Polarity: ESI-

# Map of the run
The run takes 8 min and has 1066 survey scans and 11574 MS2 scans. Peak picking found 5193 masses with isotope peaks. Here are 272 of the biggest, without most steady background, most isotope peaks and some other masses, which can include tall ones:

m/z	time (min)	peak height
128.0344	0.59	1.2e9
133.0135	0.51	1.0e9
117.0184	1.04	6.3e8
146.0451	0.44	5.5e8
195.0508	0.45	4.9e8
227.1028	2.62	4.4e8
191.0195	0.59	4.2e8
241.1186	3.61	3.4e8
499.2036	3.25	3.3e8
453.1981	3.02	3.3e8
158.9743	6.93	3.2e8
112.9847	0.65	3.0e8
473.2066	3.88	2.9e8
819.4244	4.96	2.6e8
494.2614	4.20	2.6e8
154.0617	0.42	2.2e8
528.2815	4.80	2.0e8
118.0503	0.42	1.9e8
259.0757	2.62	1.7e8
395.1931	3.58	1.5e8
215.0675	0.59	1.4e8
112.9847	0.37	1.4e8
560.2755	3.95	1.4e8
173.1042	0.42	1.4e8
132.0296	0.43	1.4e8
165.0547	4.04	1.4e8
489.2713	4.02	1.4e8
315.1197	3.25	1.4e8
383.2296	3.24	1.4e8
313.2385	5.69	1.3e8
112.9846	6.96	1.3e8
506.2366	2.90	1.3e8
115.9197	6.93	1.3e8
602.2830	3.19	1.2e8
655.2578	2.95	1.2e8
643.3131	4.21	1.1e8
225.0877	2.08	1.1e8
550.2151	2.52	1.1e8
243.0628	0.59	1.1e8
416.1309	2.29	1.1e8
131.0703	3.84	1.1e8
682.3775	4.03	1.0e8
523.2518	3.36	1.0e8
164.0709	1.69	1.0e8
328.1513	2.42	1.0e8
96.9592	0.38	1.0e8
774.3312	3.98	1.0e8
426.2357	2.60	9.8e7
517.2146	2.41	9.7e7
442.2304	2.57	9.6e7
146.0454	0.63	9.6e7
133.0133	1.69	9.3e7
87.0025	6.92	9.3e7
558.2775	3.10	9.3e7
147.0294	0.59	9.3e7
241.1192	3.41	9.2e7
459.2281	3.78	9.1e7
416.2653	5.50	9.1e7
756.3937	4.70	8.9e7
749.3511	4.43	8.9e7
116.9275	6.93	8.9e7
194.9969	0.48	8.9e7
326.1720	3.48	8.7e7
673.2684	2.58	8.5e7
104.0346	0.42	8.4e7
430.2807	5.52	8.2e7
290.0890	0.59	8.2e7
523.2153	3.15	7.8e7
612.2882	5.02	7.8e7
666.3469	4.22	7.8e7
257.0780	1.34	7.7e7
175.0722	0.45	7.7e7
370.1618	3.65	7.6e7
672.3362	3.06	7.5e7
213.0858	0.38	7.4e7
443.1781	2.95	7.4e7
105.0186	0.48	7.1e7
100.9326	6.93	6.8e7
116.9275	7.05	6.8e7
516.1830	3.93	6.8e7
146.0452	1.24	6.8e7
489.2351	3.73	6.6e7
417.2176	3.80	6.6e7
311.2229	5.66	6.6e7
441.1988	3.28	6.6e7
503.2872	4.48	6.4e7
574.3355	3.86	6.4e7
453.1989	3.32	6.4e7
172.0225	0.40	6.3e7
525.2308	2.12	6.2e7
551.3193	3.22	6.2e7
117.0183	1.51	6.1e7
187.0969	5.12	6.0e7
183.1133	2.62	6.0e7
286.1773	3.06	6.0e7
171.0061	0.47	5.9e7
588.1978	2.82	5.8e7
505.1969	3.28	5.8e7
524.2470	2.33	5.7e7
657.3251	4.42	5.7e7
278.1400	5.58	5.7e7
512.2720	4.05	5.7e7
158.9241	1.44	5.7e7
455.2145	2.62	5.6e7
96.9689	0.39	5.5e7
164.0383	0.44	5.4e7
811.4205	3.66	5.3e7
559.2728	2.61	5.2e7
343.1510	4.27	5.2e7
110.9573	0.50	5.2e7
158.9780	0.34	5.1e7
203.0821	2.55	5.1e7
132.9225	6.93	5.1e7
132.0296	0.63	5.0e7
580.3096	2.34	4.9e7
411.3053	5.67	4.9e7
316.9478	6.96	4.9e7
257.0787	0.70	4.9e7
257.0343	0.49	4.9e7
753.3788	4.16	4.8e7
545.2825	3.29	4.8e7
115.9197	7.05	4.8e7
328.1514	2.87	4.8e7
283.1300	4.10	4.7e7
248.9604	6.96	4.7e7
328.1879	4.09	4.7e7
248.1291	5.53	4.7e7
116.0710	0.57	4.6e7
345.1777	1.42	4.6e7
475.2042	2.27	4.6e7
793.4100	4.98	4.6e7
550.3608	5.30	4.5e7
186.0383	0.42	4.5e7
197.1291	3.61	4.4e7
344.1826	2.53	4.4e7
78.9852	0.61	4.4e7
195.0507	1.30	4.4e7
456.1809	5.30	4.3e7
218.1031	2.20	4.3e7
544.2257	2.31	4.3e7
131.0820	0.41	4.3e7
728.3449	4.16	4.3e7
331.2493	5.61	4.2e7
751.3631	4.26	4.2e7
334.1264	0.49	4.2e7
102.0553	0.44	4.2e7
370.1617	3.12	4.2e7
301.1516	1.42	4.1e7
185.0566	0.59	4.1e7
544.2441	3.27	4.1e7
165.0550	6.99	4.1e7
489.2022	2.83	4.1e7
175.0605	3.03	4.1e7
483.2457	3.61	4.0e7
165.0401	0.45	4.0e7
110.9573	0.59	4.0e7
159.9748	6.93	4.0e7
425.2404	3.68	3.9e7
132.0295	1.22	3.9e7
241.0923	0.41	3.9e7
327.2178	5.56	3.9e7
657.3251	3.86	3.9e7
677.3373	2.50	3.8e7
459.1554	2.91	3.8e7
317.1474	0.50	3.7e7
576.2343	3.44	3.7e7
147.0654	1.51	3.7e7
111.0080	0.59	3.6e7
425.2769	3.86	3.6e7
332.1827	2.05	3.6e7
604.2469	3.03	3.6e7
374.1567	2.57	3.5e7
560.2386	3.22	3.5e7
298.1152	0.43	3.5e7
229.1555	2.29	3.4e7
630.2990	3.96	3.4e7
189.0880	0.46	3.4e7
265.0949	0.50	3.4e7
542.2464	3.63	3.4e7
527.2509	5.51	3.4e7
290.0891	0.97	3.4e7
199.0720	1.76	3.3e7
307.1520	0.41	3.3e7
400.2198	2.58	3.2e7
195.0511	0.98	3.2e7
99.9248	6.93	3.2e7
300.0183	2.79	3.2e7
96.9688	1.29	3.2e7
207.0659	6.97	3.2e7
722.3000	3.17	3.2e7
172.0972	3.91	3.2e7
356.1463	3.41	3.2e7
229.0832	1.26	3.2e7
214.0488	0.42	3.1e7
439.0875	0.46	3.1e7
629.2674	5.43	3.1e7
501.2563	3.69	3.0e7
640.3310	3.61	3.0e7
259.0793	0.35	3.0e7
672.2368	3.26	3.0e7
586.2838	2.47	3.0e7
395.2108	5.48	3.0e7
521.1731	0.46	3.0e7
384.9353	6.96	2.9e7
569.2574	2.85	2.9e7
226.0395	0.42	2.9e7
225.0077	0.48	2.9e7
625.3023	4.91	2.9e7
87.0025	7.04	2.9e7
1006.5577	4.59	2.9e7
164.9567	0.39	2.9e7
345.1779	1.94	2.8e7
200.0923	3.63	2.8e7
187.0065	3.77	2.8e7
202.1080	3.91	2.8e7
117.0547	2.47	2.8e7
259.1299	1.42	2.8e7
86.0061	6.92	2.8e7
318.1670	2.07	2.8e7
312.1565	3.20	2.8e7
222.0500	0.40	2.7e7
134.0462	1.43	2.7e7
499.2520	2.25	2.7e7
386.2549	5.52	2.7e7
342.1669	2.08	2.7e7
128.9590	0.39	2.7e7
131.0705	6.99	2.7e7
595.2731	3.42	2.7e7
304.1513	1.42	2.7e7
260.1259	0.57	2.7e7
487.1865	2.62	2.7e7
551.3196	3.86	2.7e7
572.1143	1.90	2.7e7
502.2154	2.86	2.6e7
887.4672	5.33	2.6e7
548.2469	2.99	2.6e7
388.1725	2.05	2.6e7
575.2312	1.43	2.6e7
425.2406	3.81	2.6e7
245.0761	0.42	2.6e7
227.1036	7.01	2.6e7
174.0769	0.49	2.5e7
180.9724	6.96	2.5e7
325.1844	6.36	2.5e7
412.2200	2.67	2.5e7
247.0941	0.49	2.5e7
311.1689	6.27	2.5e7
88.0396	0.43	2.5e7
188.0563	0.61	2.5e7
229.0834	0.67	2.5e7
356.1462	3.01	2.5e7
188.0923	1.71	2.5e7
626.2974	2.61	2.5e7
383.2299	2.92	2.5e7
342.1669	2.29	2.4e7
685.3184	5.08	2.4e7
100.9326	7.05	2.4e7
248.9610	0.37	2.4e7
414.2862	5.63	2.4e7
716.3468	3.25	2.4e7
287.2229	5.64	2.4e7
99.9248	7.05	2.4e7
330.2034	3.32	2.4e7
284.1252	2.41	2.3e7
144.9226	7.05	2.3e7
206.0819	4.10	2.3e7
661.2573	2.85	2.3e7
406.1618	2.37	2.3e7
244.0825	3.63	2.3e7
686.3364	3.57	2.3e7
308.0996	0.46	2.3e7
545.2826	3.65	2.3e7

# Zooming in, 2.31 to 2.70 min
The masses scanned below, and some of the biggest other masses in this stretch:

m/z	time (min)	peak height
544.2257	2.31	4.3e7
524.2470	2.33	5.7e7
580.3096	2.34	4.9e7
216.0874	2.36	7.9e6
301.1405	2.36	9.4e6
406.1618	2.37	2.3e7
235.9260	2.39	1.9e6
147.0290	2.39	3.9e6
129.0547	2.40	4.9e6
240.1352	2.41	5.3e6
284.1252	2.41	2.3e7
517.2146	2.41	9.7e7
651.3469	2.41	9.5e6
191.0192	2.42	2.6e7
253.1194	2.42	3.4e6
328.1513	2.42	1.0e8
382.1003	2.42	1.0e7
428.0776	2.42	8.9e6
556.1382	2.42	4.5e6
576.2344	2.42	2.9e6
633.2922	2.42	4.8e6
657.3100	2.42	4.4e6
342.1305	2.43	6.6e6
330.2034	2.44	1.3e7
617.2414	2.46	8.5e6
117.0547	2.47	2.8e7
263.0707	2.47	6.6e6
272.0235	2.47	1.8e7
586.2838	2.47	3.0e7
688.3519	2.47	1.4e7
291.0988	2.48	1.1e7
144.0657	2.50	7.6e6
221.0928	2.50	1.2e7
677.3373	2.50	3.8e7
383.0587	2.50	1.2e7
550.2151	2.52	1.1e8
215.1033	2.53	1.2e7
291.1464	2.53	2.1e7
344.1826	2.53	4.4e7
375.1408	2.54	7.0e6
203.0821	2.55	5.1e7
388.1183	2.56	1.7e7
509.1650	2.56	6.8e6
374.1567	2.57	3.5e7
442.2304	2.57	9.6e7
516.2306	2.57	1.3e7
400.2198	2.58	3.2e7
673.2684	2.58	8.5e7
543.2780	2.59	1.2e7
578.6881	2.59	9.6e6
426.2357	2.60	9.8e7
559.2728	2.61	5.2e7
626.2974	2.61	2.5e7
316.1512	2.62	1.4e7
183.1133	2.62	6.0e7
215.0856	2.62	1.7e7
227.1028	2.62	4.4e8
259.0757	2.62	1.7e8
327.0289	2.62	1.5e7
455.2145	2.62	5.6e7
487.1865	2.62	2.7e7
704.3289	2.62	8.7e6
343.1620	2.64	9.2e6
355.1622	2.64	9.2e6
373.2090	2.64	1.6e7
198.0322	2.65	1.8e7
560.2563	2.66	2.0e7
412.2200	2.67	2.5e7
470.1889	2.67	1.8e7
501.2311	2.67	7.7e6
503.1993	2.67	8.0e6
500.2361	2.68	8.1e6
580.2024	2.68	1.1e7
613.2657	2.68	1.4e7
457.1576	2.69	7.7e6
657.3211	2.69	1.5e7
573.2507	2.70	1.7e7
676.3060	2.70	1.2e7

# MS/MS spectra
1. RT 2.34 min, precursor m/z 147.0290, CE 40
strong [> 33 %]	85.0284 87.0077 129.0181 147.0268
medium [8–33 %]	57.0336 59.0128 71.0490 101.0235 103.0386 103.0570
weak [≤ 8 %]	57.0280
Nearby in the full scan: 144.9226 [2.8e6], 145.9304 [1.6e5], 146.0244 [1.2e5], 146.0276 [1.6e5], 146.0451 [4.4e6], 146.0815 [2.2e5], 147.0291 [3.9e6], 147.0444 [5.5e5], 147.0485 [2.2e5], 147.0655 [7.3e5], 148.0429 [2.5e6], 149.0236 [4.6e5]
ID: The ion is C5H7O5-. Likely class: Fatty Acyls.
Peaks:
m/z 57.0336 C3H5O- (loss of C2H2O4)
m/z 59.0128 C2H3O2- (loss of C3H4O3)
m/z 85.0284 C4H5O2- (loss of CH2O3)
m/z 87.0077 C3H3O3- (loss of C2H4O2)
m/z 101.0235 C4H5O3- (loss of CH2O2)
m/z 103.0386 C4H7O3- (loss of CO2)
m/z 129.0181 C5H5O4- (loss of H2O)

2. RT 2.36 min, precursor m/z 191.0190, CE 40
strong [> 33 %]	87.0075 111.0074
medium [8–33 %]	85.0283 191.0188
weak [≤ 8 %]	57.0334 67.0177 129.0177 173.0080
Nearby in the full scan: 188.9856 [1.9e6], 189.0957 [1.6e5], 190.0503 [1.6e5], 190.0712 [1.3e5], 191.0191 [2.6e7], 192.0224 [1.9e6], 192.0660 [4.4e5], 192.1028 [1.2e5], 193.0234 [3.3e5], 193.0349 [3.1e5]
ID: [M-H]- of Citric acid (C6H8O7); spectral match. O=C(O)CC(O)(CC(=O)O)C(=O)O.
Peaks:
m/z 57.0334 C3H5O- (loss of C3H2O6)
m/z 85.0283 C4H5O2- (loss of C2H2O5)
m/z 87.0075 C3H3O3- (loss of C3H4O4)
m/z 111.0074 C5H3O3- (loss of CH4O4)
m/z 129.0177 C5H5O4- (loss of CH2O3)
m/z 173.0080 C6H5O6- (loss of H2O)
m/z 191.0188 C6H7O7- (precursor)

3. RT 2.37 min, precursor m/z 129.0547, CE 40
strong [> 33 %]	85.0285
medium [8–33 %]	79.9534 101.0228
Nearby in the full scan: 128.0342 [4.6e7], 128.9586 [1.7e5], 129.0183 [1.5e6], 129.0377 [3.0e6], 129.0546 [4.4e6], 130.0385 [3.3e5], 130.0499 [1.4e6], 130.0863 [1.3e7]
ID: Ion formula probably C6H9O3-. May be an in-source fragment. The spectrum may be mixed.
Peaks:
m/z 85.0285 C4H5O2- (loss of C2H4O)
m/z 101.0228 C4H5O3- (loss of C2H4)

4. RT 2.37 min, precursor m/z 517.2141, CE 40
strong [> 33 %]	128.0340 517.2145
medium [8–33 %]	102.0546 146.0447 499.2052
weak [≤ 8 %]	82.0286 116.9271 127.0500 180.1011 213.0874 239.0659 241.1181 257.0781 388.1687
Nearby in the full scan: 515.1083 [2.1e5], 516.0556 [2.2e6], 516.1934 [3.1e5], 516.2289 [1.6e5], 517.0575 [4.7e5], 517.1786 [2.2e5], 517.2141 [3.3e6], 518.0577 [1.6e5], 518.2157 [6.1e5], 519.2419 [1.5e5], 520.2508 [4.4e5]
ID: The ion is C21H33N4O11-. Likely class: Polypeptides.
Peaks:
m/z 82.0286 C4H4NO-
m/z 102.0546 C4H8NO2-
m/z 127.0500 C5H7N2O2-
m/z 128.0340 C5H6NO3-
m/z 146.0447 C5H8NO4-
m/z 180.1011 C10H14NO2-
m/z 241.1181 C11H17N2O4-
m/z 388.1687 C16H26N3O8- (loss of C5H7NO3)
m/z 517.2145 C21H33N4O11- (precursor)

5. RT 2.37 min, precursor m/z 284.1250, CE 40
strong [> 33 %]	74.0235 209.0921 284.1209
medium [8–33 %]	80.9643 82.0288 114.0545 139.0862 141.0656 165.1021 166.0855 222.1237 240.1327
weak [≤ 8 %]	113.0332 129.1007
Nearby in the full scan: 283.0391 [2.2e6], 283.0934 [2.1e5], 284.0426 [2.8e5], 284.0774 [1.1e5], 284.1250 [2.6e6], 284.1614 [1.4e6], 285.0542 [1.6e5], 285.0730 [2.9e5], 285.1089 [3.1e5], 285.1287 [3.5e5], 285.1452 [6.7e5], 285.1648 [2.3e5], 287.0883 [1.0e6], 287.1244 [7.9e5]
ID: Likely formula C12H19N3O5 ([M-H]-, ion C12H18N3O5-).
Peaks:
m/z 74.0235 C2H4NO2-
m/z 82.0288 C4H4NO-
m/z 114.0545 C5H8NO2- (loss of C7H10N2O3)
m/z 139.0862 C7H11N2O- (loss of C5H7NO4)
m/z 141.0656 C6H9N2O2- (loss of C6H9NO3)
m/z 165.1021 C9H13N2O- (loss of C3H5NO4)
m/z 166.0855 C9H12NO2- (loss of C3H6N2O3)
m/z 209.0921 C10H13N2O3- (loss of C2H5NO2)
m/z 222.1237 C11H16N3O2- (loss of CH2O3)
m/z 240.1327 C11H18N3O3- (loss of CO2)
m/z 284.1209 C12H18N3O5- (precursor)
Ranked candidates for C12H19N3O5 [M-H]-:
CC(C)C(NC(=O)C1CCC(=O)N1)C(=O)NCC(=O)O (in silico), p=20%
something else, p=80%

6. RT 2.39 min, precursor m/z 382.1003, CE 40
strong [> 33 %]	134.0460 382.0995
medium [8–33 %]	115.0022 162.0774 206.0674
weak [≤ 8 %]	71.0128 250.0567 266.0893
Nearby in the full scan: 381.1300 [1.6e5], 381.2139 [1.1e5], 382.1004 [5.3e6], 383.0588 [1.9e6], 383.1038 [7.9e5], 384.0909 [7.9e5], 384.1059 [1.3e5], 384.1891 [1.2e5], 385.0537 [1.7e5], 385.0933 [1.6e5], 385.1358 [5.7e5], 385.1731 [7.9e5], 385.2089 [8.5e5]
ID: Neutral formula C14H17N5O8 ([M-H]-); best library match S-N6-succinyladenosine, SMILES O=C(O)CC(Nc1ncnc2c1ncn2C1OC(CO)C(O)C1O)C(=O)O. Isomers are not excluded. Compound class: Nucleosides, nucleotides, and analogues > Purine nucleosides.
Peaks:
m/z 71.0128 C3H3O2-
m/z 115.0022 C4H3O4-
m/z 162.0774 C7H8N5-
m/z 206.0674 C8H8N5O2- (loss of C6H8O6)
m/z 250.0567 C9H8N5O4- (loss of C5H8O4)
m/z 382.0995 C14H16N5O8- (precursor)

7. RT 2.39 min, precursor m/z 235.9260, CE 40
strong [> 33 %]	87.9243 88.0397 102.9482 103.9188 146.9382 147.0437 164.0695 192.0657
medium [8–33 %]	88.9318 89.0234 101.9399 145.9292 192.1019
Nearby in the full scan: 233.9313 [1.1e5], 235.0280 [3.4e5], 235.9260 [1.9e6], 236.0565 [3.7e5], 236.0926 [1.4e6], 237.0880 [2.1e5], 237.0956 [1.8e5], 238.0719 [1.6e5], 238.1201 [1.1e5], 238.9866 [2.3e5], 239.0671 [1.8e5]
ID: No confident match or formula.

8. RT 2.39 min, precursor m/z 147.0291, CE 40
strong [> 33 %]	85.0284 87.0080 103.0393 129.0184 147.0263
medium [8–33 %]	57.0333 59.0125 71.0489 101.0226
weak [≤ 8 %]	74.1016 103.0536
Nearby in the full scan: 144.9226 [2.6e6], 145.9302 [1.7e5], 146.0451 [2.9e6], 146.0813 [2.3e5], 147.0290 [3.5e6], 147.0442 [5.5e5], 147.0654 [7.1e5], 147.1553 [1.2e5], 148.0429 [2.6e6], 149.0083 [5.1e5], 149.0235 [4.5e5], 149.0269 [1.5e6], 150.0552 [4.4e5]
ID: The ion is C5H7O5-. Likely class: Fatty Acyls.
Peaks:
m/z 57.0333 C3H5O- (loss of C2H2O4)
m/z 59.0125 C2H3O2- (loss of C3H4O3)
m/z 85.0284 C4H5O2- (loss of CH2O3)
m/z 87.0080 C3H3O3- (loss of C2H4O2)
m/z 101.0226 C4H5O3- (loss of CH2O2)
m/z 103.0393 C4H7O3- (loss of CO2)
m/z 129.0184 C5H5O4- (loss of H2O)

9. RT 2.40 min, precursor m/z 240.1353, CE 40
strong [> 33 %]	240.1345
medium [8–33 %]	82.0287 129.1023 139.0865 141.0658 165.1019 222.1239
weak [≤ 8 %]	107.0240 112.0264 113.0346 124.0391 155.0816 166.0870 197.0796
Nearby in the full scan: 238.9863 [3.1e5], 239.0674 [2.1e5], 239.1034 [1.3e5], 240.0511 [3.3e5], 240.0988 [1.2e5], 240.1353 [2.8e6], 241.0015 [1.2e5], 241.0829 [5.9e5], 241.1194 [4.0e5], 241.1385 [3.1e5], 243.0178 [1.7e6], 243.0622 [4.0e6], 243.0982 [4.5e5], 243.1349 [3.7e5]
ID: The ion is C11H18N3O3-. Likely class: Carboxylic acids and derivatives. May be an in-source fragment.
Peaks:
m/z 82.0287 C4H4NO- (loss of C7H14N2O2)
m/z 107.0240 C5H3N2O- (loss of C6H15NO2)
m/z 113.0346 C4H5N2O2- (loss of C7H13NO)
m/z 124.0391 C6H6NO2- (loss of C5H12N2O)
m/z 129.1023 C6H13N2O- (loss of C5H5NO2)
m/z 139.0865 C7H11N2O- (loss of C4H7NO2)
m/z 141.0658 C6H9N2O2- (loss of C5H9NO)
m/z 155.0816 C7H11N2O2- (loss of C4H7NO)
m/z 165.1019 C9H13N2O- (loss of C2H5NO2)
m/z 166.0870 C9H12NO2- (loss of C2H6N2O)
m/z 222.1239 C11H16N3O2- (loss of H2O)
m/z 240.1345 C11H18N3O3- (precursor)

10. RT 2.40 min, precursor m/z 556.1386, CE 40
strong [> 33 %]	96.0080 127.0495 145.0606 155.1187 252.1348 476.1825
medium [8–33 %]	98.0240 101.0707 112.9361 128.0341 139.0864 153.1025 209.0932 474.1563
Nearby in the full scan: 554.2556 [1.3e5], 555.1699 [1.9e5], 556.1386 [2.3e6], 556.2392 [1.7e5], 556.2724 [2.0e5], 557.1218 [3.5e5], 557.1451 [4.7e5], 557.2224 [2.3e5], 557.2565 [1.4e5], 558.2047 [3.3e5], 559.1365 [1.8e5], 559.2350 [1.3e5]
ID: By mass alone: 155.1187 C8H15N2O-, 128.0341 C5H6NO3-, 101.0707 C4H9N2O-, 98.0240 C4H4NO2-, 96.0080 C4H2NO2-.

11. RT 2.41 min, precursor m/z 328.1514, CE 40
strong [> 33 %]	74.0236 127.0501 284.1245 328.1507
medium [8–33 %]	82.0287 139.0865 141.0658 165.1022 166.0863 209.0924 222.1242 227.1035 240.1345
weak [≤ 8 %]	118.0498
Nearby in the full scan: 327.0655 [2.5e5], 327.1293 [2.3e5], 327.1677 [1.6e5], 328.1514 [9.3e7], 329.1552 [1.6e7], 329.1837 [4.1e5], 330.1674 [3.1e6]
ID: Likely formula C14H23N3O6 ([M-H]-, ion C14H22N3O6-). Likely class: Polypeptides.
Peaks:
m/z 74.0236 C2H4NO2-
m/z 82.0287 C4H4NO-
m/z 118.0498 C4H8NO3-
m/z 127.0501 C5H7N2O2-
m/z 139.0865 C7H11N2O- (loss of C7H11NO5)
m/z 141.0658 C6H9N2O2- (loss of C8H13NO4)
m/z 165.1022 C9H13N2O- (loss of C5H9NO5)
m/z 166.0863 C9H12NO2- (loss of C5H10N2O4)
m/z 209.0924 C10H13N2O3- (loss of C4H9NO3)
m/z 227.1035 C10H15N2O4- (loss of C4H7NO2)
m/z 328.1507 C14H22N3O6- (precursor)
Ranked candidates for C14H23N3O6 [M-H]-:
CC(C)C(NC(=O)C1CCC(=O)N1)C(=O)NC(C(=O)O)C(C)O (in silico), p=16%
something else, p=84%

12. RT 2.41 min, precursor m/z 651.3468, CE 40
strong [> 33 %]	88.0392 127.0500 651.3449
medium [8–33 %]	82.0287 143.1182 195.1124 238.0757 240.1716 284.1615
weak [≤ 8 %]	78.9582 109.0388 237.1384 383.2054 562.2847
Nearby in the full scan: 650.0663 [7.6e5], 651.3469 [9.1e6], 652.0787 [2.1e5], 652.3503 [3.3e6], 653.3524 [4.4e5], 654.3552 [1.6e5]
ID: Formula candidates: C33H51N2O11- 0.09. By mass alone: 88.0392 C3H6NO2-.

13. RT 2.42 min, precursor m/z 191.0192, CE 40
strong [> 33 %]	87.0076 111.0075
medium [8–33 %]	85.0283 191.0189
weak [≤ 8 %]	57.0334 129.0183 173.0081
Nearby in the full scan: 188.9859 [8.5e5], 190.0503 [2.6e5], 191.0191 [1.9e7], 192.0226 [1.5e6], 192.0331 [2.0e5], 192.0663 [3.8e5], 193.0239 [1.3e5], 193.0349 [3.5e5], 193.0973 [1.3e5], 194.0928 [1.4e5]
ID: Putatively Citric acid (C6H8O7, [M-H]-): O=C(O)CC(O)(CC(=O)O)C(=O)O.
Peaks:
m/z 57.0334 C3H5O- (loss of C3H2O6)
m/z 85.0283 C4H5O2- (loss of C2H2O5)
m/z 87.0076 C3H3O3- (loss of C3H4O4)
m/z 111.0075 C5H3O3- (loss of CH4O4)
m/z 129.0183 C5H5O4- (loss of CH2O3)
m/z 173.0081 C6H5O6- (loss of H2O)
m/z 191.0189 C6H7O7- (precursor)

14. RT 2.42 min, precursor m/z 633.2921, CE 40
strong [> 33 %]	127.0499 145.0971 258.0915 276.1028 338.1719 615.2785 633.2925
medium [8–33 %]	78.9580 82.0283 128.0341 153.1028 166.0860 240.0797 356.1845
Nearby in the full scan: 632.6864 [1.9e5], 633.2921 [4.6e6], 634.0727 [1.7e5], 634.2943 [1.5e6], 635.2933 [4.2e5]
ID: Ion formula probably C34H41N4O8-.
Peaks:
m/z 82.0283 C4H4NO-
m/z 127.0499 C5H7N2O2-
m/z 128.0341 C5H6NO3-
m/z 145.0971 C6H13N2O2-
m/z 153.1028 C8H13N2O-
m/z 166.0860 C9H12NO2-
m/z 276.1028 C18H14NO2-
m/z 356.1845 C21H26NO4-
m/z 615.2785 C34H39N4O7- (loss of H2O)
m/z 633.2925 C34H41N4O8- (precursor)

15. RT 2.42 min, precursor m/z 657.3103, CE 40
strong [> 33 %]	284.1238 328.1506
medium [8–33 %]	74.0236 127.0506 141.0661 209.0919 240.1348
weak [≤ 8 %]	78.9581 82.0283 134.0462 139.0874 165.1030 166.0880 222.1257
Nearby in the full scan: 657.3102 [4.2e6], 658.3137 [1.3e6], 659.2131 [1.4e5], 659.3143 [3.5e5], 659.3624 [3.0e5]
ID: Comes out with scan 11, and the two masses fit one molecule, C14H23N3O6, as [M-H]- there and [2M-H]- here. The ion is then C28H45N6O12-.
Peaks:
m/z 74.0236 C2H4NO2-
m/z 82.0283 C4H4NO-
m/z 127.0506 C5H7N2O2-
m/z 134.0462 C5H4N5-
m/z 139.0874 C7H11N2O-
m/z 141.0661 C6H9N2O2-
m/z 165.1030 C9H13N2O-
m/z 209.0919 C10H13N2O3-
m/z 222.1257 C16H16N-
m/z 284.1238 C12H18N3O5-

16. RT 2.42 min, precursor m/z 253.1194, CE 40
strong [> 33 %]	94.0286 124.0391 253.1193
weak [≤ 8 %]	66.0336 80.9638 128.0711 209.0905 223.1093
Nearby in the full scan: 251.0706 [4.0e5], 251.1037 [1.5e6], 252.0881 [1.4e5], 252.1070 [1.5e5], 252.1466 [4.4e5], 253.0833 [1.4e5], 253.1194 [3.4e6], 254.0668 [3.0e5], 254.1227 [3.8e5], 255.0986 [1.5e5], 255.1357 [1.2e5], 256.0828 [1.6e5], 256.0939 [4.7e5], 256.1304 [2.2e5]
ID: Likely formula C12H18N2O4 ([M-H]-, ion C12H17N2O4-).
Peaks:
m/z 66.0336 C4H4N- (loss of C8H13NO4)
m/z 94.0286 C5H4NO- (loss of C7H13NO3)
m/z 124.0391 C6H6NO2- (loss of C6H11NO2)
m/z 128.0711 C6H10NO2- (loss of C6H7NO2)
m/z 253.1193 C12H17N2O4- (precursor)
Ranked candidates for C12H18N2O4 [M-H]-:
pyrraline, NC(CCCCn1c(C=O)ccc1CO)C(=O)O, p=23%
Pyridosine, Cc1cc(=O)c(O)cn1CCCCC(N)C(=O)O, p=6%
NC(CCCC[n+]1cc([O-])cc(CO)c1)C(=O)O, p=3%
CCCCC(Nn1c(C=O)ccc1CO)C(=O)O, p=3%
something else, p=65%

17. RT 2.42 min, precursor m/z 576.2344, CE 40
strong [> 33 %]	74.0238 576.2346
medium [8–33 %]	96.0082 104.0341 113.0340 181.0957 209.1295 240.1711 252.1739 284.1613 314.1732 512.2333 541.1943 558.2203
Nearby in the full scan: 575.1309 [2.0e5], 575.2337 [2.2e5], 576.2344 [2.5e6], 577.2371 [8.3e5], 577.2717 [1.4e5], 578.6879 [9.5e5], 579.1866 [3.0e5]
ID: Neutral losses: H2O to 558.2203, H2O + NH3 to 541.1943. By mass alone: 113.0340 C4H5N2O2-, 104.0341 C3H6NO3-, 96.0082 C4H2NO2-, 74.0238 C2H4NO2-. Commonly read as 74.0238 (glycinate), though other structures fit.

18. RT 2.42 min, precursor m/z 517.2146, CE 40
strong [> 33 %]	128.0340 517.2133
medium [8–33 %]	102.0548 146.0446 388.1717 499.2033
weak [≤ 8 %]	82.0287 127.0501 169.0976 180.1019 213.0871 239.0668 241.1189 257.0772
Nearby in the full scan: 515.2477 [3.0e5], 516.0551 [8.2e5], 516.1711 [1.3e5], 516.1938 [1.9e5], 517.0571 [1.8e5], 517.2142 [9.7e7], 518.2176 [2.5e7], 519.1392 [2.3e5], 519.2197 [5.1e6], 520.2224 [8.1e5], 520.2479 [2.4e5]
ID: Likely formula C21H34N4O11 ([M-H]-, ion C21H33N4O11-). Likely class: Polypeptides.
Peaks:
m/z 82.0287 C4H4NO-
m/z 102.0548 C4H8NO2-
m/z 127.0501 C5H7N2O2-
m/z 128.0340 C5H6NO3-
m/z 146.0446 C5H8NO4-
m/z 180.1019 C10H14NO2-
m/z 241.1189 C11H17N2O4-
m/z 257.0772 C10H13N2O6-
m/z 499.2033 C21H31N4O10- (loss of H2O)
m/z 517.2133 C21H33N4O11- (precursor)

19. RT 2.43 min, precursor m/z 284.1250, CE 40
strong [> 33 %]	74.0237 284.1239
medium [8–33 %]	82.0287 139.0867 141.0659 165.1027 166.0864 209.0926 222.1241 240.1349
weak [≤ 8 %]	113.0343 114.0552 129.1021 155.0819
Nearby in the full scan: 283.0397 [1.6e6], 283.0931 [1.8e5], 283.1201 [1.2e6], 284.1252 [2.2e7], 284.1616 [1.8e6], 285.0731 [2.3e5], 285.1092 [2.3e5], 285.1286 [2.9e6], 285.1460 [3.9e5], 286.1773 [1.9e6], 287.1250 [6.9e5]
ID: Likely formula C12H19N3O5 ([M-H]-, ion C12H18N3O5-).
Peaks:
m/z 74.0237 C2H4NO2-
m/z 82.0287 C4H4NO-
m/z 113.0343 C4H5N2O2- (loss of C8H13NO3)
m/z 114.0552 C5H8NO2- (loss of C7H10N2O3)
m/z 129.1021 C6H13N2O- (loss of C6H5NO4)
m/z 139.0867 C7H11N2O- (loss of C5H7NO4)
m/z 141.0659 C6H9N2O2- (loss of C6H9NO3)
m/z 155.0819 C7H11N2O2- (loss of C5H7NO3)
m/z 165.1027 C9H13N2O- (loss of C3H5NO4)
m/z 166.0864 C9H12NO2- (loss of C3H6N2O3)
m/z 209.0926 C10H13N2O3- (loss of C2H5NO2)
m/z 222.1241 C11H16N3O2- (loss of CH2O3)
m/z 240.1349 C11H18N3O3- (loss of CO2)
m/z 284.1239 C12H18N3O5- (precursor)
Ranked candidates for C12H19N3O5 [M-H]-:
CC(C)C(NC(=O)C1CCC(=O)N1)C(=O)NCC(=O)O (in silico), p=20%
something else, p=80%

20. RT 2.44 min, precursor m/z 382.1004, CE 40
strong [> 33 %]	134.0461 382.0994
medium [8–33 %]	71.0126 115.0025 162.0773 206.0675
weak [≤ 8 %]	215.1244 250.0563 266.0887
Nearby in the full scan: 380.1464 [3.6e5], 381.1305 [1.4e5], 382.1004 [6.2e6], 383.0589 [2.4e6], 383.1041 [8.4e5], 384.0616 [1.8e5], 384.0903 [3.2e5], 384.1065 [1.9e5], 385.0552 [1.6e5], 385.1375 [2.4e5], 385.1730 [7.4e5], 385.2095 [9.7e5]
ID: [M-H]-, C14H17N5O8, c12ncn(C3OC(CO)C(O)C3O)c1ncnc2NC(CC(=O)O)C(=O)O, S-N6-succinyladenosine [level 2] Isomers are not excluded. Compound class: Nucleosides, nucleotides, and analogues > Purine nucleosides.
Peaks:
m/z 71.0126 C3H3O2-
m/z 115.0025 C4H3O4-
m/z 162.0773 C7H8N5-
m/z 206.0675 C8H8N5O2- (loss of C6H8O6)
m/z 250.0563 C9H8N5O4- (loss of C5H8O4)
m/z 382.0994 C14H16N5O8- (precursor)

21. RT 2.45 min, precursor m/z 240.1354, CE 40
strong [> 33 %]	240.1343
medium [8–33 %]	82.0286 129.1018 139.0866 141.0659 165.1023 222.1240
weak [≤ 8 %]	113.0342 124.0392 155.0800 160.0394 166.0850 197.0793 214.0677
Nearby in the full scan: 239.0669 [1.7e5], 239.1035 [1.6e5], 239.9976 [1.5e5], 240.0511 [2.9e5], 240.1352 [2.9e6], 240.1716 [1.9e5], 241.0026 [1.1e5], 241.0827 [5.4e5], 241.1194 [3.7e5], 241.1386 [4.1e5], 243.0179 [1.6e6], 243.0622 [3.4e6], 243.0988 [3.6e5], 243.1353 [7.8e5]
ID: Comes out with scan 11, whose fragments include this mass, so it may be a piece formed before the scan. From this scan alone: The ion is C11H18N3O3-. Likely class: Carboxylic acids and derivatives. May be an in-source fragment.
Peaks:
m/z 82.0286 C4H4NO- (loss of C7H14N2O2)
m/z 113.0342 C4H5N2O2- (loss of C7H13NO)
m/z 124.0392 C6H6NO2- (loss of C5H12N2O)
m/z 129.1018 C6H13N2O- (loss of C5H5NO2)
m/z 139.0866 C7H11N2O- (loss of C4H7NO2)
m/z 141.0659 C6H9N2O2- (loss of C5H9NO)
m/z 155.0800 C7H11N2O2- (loss of C4H7NO)
m/z 165.1023 C9H13N2O- (loss of C2H5NO2)
m/z 166.0850 C9H12NO2- (loss of C2H6N2O)
m/z 222.1240 C11H16N3O2- (loss of H2O)
m/z 240.1343 C11H18N3O3- (precursor)

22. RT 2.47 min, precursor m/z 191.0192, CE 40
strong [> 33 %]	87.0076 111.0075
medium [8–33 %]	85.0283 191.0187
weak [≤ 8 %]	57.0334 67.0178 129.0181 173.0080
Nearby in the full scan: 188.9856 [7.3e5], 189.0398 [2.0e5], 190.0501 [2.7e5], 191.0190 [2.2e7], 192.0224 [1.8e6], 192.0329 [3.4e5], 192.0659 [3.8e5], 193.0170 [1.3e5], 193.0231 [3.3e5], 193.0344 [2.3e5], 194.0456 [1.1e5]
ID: Level 2: Citric acid | C6H8O7 | [M-H]- | O=C(O)CC(O)(CC(=O)O)C(=O)O. Class: Organic acids and derivatives / Carboxylic acids and derivatives.
Peaks:
m/z 57.0334 C3H5O- (loss of C3H2O6)
m/z 85.0283 C4H5O2- (loss of C2H2O5)
m/z 87.0076 C3H3O3- (loss of C3H4O4)
m/z 111.0075 C5H3O3- (loss of CH4O4)
m/z 129.0181 C5H5O4- (loss of CH2O3)
m/z 173.0080 C6H5O6- (loss of H2O)
m/z 191.0187 C6H7O7- (precursor)

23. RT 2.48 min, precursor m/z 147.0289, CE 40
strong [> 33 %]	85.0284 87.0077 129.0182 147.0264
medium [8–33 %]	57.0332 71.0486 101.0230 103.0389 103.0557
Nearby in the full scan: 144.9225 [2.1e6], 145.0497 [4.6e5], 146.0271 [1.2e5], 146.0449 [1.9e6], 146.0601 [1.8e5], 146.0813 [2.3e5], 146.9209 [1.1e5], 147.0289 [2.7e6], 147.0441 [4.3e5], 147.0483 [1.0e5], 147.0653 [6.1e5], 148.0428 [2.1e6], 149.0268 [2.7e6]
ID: [M-H]- of 3-Hydroxyglutaric acid (C5H8O5); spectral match. O=C(O)CC(O)CC(=O)O No standard was run, so an isomer is possible.
Peaks:
m/z 57.0332 C3H5O- (loss of C2H2O4)
m/z 85.0284 C4H5O2- (loss of CH2O3)
m/z 87.0077 C3H3O3- (loss of C2H4O2)
m/z 101.0230 C4H5O3- (loss of CH2O2)
m/z 103.0389 C4H7O3- (loss of CO2)
m/z 129.0182 C5H5O4- (loss of H2O)

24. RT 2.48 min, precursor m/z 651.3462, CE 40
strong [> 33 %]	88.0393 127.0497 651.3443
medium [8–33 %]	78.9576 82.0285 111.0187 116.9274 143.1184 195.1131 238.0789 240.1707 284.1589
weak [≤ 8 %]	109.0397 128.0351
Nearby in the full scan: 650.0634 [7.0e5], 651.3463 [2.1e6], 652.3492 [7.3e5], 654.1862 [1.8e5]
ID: By mass alone: 88.0393 C3H6NO2-.

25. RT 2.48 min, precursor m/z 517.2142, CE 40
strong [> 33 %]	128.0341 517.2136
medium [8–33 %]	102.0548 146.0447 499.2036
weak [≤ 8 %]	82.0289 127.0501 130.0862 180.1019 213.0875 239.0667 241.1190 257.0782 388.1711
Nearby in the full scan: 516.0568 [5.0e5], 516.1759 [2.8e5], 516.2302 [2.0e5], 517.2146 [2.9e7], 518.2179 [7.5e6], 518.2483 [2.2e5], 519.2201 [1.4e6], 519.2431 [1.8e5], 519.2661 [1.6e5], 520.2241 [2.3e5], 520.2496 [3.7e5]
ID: Likely formula C21H34N4O11 ([M-H]-, ion C21H33N4O11-). Likely class: Polypeptides.
Peaks:
m/z 82.0289 C4H4NO-
m/z 102.0548 C4H8NO2-
m/z 127.0501 C5H7N2O2-
m/z 128.0341 C5H6NO3-
m/z 146.0447 C5H8NO4-
m/z 180.1019 C10H14NO2-
m/z 213.0875 C9H13N2O4-
m/z 241.1190 C11H17N2O4-
m/z 388.1711 C16H26N3O8- (loss of C5H7NO3)
m/z 499.2036 C21H31N4O10- (loss of H2O)
m/z 517.2136 C21H33N4O11- (precursor)

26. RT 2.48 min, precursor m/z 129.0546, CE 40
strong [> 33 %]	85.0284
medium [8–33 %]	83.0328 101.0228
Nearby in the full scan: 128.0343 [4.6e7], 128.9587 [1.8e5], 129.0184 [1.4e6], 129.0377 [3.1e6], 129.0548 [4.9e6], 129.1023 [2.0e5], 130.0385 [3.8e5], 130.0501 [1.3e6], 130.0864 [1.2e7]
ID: The ion is C6H9O3-.
Peaks:
m/z 85.0284 C4H5O2- (loss of C2H4O)
m/z 101.0228 C4H5O3- (loss of C2H4)

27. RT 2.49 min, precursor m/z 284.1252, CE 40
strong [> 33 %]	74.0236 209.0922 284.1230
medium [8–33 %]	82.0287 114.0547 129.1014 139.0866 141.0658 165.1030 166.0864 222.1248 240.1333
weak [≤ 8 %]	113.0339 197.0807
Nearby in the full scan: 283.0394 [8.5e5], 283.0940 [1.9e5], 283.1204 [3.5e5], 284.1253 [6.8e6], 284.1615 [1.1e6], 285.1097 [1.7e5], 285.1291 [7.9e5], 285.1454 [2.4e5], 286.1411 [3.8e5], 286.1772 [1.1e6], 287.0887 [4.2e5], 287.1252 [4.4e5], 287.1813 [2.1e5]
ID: Likely formula C12H19N3O5 ([M-H]-, ion C12H18N3O5-).
Peaks:
m/z 74.0236 C2H4NO2-
m/z 82.0287 C4H4NO-
m/z 113.0339 C4H5N2O2- (loss of C8H13NO3)
m/z 114.0547 C5H8NO2- (loss of C7H10N2O3)
m/z 129.1014 C6H13N2O- (loss of C6H5NO4)
m/z 139.0866 C7H11N2O- (loss of C5H7NO4)
m/z 141.0658 C6H9N2O2- (loss of C6H9NO3)
m/z 165.1030 C9H13N2O- (loss of C3H5NO4)
m/z 166.0864 C9H12NO2- (loss of C3H6N2O3)
m/z 197.0807 C10H13O4- (loss of C2H5N3O)
m/z 209.0922 C10H13N2O3- (loss of C2H5NO2)
m/z 240.1333 C11H18N3O3- (loss of CO2)
m/z 284.1230 C12H18N3O5- (precursor)
Ranked candidates for C12H19N3O5 [M-H]-:
CC(C)C(NC(=O)C1CCC(=O)N1)C(=O)NCC(=O)O (in silico), p=20%
something else, p=80%

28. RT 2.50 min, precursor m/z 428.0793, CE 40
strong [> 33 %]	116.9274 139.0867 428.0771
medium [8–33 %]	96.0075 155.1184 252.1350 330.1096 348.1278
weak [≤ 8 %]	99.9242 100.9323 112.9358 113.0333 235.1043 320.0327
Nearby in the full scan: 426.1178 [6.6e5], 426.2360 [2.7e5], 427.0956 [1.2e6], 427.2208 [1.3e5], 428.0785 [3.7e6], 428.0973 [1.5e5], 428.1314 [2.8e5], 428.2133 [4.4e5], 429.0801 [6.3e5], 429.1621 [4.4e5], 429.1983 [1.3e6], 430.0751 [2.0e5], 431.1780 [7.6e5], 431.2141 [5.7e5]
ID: By mass alone: 155.1184 C8H15N2O-, 113.0333 C4H5N2O2-.

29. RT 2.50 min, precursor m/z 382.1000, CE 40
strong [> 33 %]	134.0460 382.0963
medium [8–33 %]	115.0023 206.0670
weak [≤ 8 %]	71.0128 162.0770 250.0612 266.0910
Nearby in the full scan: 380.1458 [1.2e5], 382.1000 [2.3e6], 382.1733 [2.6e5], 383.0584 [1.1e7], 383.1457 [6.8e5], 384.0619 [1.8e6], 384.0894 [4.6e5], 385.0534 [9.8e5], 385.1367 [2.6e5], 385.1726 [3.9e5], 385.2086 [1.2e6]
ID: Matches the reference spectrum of S-N6-succinyladenosine. Formula C14H17N5O8, ion [M-H]-, structure O=C(O)CC(Nc1ncnc2c1ncn2C1OC(CO)C(O)C1O)C(=O)O. (Nucleosides, nucleotides, and analogues / Purine nucleosides).
Peaks:
m/z 71.0128 C3H3O2-
m/z 115.0023 C4H3O4-
m/z 206.0670 C8H8N5O2- (loss of C6H8O6)
m/z 382.0963 C14H16N5O8- (precursor)

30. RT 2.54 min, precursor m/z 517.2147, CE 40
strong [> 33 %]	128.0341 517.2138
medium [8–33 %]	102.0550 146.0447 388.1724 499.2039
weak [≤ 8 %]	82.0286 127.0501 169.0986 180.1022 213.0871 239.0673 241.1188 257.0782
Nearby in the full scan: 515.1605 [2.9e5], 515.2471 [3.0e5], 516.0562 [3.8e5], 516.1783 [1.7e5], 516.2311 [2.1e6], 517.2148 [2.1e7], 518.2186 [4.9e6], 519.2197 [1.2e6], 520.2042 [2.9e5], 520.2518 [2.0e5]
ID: Likely formula C21H34N4O11 ([M-H]-, ion C21H33N4O11-).
Peaks:
m/z 82.0286 C4H4NO-
m/z 102.0550 C4H8NO2-
m/z 127.0501 C5H7N2O2-
m/z 128.0341 C5H6NO3-
m/z 146.0447 C5H8NO4-
m/z 180.1022 C10H14NO2-
m/z 213.0871 C9H13N2O4-
m/z 241.1188 C11H17N2O4-
m/z 499.2039 C21H31N4O10- (loss of H2O)
m/z 517.2138 C21H33N4O11- (precursor)

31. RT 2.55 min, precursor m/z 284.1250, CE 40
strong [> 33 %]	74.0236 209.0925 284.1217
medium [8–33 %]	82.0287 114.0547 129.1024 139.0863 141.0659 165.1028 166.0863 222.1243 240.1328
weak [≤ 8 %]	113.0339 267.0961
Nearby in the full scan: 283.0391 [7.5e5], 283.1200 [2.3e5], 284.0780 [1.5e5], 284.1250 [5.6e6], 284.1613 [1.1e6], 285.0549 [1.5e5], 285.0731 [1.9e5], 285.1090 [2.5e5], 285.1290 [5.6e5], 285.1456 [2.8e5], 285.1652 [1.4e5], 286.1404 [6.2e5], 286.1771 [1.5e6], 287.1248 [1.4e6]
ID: Likely formula C12H19N3O5 ([M-H]-, ion C12H18N3O5-).
Peaks:
m/z 74.0236 C2H4NO2-
m/z 82.0287 C4H4NO-
m/z 113.0339 C4H5N2O2- (loss of C8H13NO3)
m/z 114.0547 C5H8NO2- (loss of C7H10N2O3)
m/z 129.1024 C6H13N2O- (loss of C6H5NO4)
m/z 139.0863 C7H11N2O- (loss of C5H7NO4)
m/z 141.0659 C6H9N2O2- (loss of C6H9NO3)
m/z 165.1028 C9H13N2O- (loss of C3H5NO4)
m/z 166.0863 C9H12NO2- (loss of C3H6N2O3)
m/z 209.0925 C10H13N2O3- (loss of C2H5NO2)
m/z 222.1243 C11H16N3O2- (loss of CH2O3)
m/z 240.1328 C11H18N3O3- (loss of CO2)
m/z 267.0961 C12H15N2O5- (loss of NH3)
m/z 284.1217 C12H18N3O5- (precursor)
Ranked candidates for C12H19N3O5 [M-H]-:
CC(C)C(NC(=O)C1CCC(=O)N1)C(=O)NCC(=O)O (in silico), p=20%
something else, p=80%

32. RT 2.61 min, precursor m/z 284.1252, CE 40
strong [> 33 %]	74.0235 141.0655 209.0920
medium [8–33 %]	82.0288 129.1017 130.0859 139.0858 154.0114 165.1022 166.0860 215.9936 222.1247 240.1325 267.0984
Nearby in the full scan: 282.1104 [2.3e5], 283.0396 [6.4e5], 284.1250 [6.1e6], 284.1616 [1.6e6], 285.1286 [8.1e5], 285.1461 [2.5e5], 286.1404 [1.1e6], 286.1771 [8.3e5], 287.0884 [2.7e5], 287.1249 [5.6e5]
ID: Likely formula C12H19N3O5 ([M-H]-, ion C12H18N3O5-).
Peaks:
m/z 74.0235 C2H4NO2-
m/z 82.0288 C4H4NO-
m/z 129.1017 C6H13N2O- (loss of C6H5NO4)
m/z 130.0859 C6H12NO2- (loss of C6H6N2O3)
m/z 139.0858 C7H11N2O- (loss of C5H7NO4)
m/z 141.0655 C6H9N2O2- (loss of C6H9NO3)
m/z 165.1022 C9H13N2O- (loss of C3H5NO4)
m/z 166.0860 C9H12NO2- (loss of C3H6N2O3)
m/z 209.0920 C10H13N2O3- (loss of C2H5NO2)
m/z 222.1247 C11H16N3O2- (loss of CH2O3)
m/z 240.1325 C11H18N3O3- (loss of CO2)
m/z 267.0984 C12H15N2O5- (loss of NH3)
Ranked candidates for C12H19N3O5 [M-H]-:
CC(C)C(NC(=O)C1CCC(=O)N1)C(=O)NCC(=O)O (in silico), p=20%
something else, p=80%

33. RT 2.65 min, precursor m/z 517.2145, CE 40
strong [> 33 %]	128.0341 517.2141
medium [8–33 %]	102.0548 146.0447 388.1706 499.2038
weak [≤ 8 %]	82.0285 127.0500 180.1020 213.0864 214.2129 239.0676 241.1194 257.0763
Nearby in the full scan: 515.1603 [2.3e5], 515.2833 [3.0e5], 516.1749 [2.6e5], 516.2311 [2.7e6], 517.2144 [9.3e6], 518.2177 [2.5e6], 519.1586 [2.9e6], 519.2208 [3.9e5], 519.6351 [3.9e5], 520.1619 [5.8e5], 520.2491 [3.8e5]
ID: Likely formula C21H34N4O11 ([M-H]-, ion C21H33N4O11-). Likely class: Polypeptides.
Peaks:
m/z 82.0285 C4H4NO-
m/z 102.0548 C4H8NO2-
m/z 127.0500 C5H7N2O2-
m/z 128.0341 C5H6NO3-
m/z 146.0447 C5H8NO4-
m/z 180.1020 C10H14NO2-
m/z 213.0864 C9H13N2O4-
m/z 257.0763 C10H13N2O6-
m/z 388.1706 C16H26N3O8- (loss of C5H7NO3)
m/z 499.2038 C21H31N4O10- (loss of H2O)
m/z 517.2141 C21H33N4O11- (precursor)

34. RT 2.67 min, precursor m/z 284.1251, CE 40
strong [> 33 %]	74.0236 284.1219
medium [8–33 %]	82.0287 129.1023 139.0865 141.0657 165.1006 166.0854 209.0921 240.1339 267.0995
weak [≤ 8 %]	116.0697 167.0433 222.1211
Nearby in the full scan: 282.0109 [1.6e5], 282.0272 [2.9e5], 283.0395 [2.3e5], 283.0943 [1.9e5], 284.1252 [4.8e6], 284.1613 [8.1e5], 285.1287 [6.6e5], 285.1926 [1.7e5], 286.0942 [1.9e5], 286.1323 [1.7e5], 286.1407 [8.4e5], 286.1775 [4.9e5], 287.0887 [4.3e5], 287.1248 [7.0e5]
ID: Likely formula C12H19N3O5 ([M-H]-, ion C12H18N3O5-).
Peaks:
m/z 74.0236 C2H4NO2-
m/z 82.0287 C4H4NO-
m/z 116.0697 C5H10NO2- (loss of C7H8N2O3)
m/z 129.1023 C6H13N2O- (loss of C6H5NO4)
m/z 139.0865 C7H11N2O- (loss of C5H7NO4)
m/z 141.0657 C6H9N2O2- (loss of C6H9NO3)
m/z 165.1006 C9H13N2O- (loss of C3H5NO4)
m/z 166.0854 C9H12NO2- (loss of C3H6N2O3)
m/z 167.0433 C7H7N2O3- (loss of C5H11NO2)
m/z 209.0921 C10H13N2O3- (loss of C2H5NO2)
m/z 222.1211 C11H16N3O2- (loss of CH2O3)
m/z 240.1339 C11H18N3O3- (loss of CO2)
m/z 284.1219 C12H18N3O5- (precursor)
Ranked candidates for C12H19N3O5 [M-H]-:
CC(C)C(NC(=O)C1CCC(=O)N1)C(=O)NCC(=O)O (in silico), p=20%
something else, p=80%

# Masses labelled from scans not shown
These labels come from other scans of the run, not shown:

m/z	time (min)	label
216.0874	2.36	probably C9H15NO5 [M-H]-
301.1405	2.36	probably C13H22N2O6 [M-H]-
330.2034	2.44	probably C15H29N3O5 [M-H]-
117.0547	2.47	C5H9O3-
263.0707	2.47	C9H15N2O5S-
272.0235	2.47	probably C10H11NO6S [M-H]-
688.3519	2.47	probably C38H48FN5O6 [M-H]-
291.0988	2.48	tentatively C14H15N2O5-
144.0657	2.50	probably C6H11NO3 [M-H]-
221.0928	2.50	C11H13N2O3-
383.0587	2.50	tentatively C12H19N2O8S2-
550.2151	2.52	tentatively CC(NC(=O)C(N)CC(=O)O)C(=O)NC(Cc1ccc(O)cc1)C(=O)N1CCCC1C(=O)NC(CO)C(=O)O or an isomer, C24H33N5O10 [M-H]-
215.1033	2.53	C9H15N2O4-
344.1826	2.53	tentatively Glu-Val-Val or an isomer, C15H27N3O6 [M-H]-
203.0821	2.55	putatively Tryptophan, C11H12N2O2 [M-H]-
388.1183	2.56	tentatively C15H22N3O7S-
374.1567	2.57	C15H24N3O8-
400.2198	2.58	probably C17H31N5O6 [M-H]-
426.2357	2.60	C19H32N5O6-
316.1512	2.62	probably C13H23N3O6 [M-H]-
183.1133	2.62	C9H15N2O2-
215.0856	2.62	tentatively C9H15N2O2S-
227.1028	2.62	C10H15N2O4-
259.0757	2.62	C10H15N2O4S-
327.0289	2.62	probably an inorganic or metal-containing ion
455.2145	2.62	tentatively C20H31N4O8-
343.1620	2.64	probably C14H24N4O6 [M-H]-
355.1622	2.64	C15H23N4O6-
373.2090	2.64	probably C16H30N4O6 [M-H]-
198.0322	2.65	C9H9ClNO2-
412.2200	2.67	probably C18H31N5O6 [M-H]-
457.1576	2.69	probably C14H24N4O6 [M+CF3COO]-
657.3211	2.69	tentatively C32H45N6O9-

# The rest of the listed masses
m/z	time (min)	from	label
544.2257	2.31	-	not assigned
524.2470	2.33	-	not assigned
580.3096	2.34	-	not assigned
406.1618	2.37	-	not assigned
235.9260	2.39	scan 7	not assigned
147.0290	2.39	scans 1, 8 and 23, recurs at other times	putatively 3-Hydroxyglutaric acid, C5H8O5 [M-H]- (perhaps background, or a peak's tail)
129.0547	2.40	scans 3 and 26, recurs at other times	tentatively C6H9O3- (the spectrum may be mixed) (perhaps background, or a peak's tail)
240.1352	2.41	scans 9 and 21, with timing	C11H18N3O3-, probably an in-source fragment of the molecule that gives 328.1513 (C14H23N3O6)
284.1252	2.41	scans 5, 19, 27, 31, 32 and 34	probably C12H19N3O5 [M-H]-
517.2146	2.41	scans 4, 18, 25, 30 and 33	probably C21H34N4O11 [M-H]-
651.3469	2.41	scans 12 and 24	not assigned
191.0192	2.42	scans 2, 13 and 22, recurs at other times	putatively Citric acid, C6H8O7 [M-H]- (perhaps background, or a peak's tail)
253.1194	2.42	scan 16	probably C12H18N2O4 [M-H]-
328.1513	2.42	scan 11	probably C14H23N3O6 [M-H]-
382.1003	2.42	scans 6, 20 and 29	putatively S-N6-succinyladenosine, C14H17N5O8 [M-H]-
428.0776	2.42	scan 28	not assigned
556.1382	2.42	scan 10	not assigned
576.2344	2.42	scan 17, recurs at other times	not assigned (perhaps background, or a peak's tail)
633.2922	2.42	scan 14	tentatively C34H41N4O8-
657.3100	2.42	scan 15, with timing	probably [2M-H]- of the molecule that gives 328.1513 (C14H23N3O6)
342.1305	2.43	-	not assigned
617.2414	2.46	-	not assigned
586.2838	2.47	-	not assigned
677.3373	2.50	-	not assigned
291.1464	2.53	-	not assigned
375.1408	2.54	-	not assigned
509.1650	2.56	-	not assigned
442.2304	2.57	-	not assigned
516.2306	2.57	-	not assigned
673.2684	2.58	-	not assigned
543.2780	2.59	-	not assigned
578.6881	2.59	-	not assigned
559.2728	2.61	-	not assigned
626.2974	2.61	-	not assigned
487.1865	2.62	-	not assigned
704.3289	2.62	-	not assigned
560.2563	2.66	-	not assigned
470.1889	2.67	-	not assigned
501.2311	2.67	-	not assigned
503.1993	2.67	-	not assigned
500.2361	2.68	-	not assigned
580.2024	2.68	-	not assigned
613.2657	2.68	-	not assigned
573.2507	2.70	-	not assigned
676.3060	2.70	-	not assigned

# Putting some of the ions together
- At 2.42 min, 3 masses probably come from one molecule, C14H23N3O6: 328.1513 [M-H]-, 657.3100 [2M-H]- and 240.1352 fragment.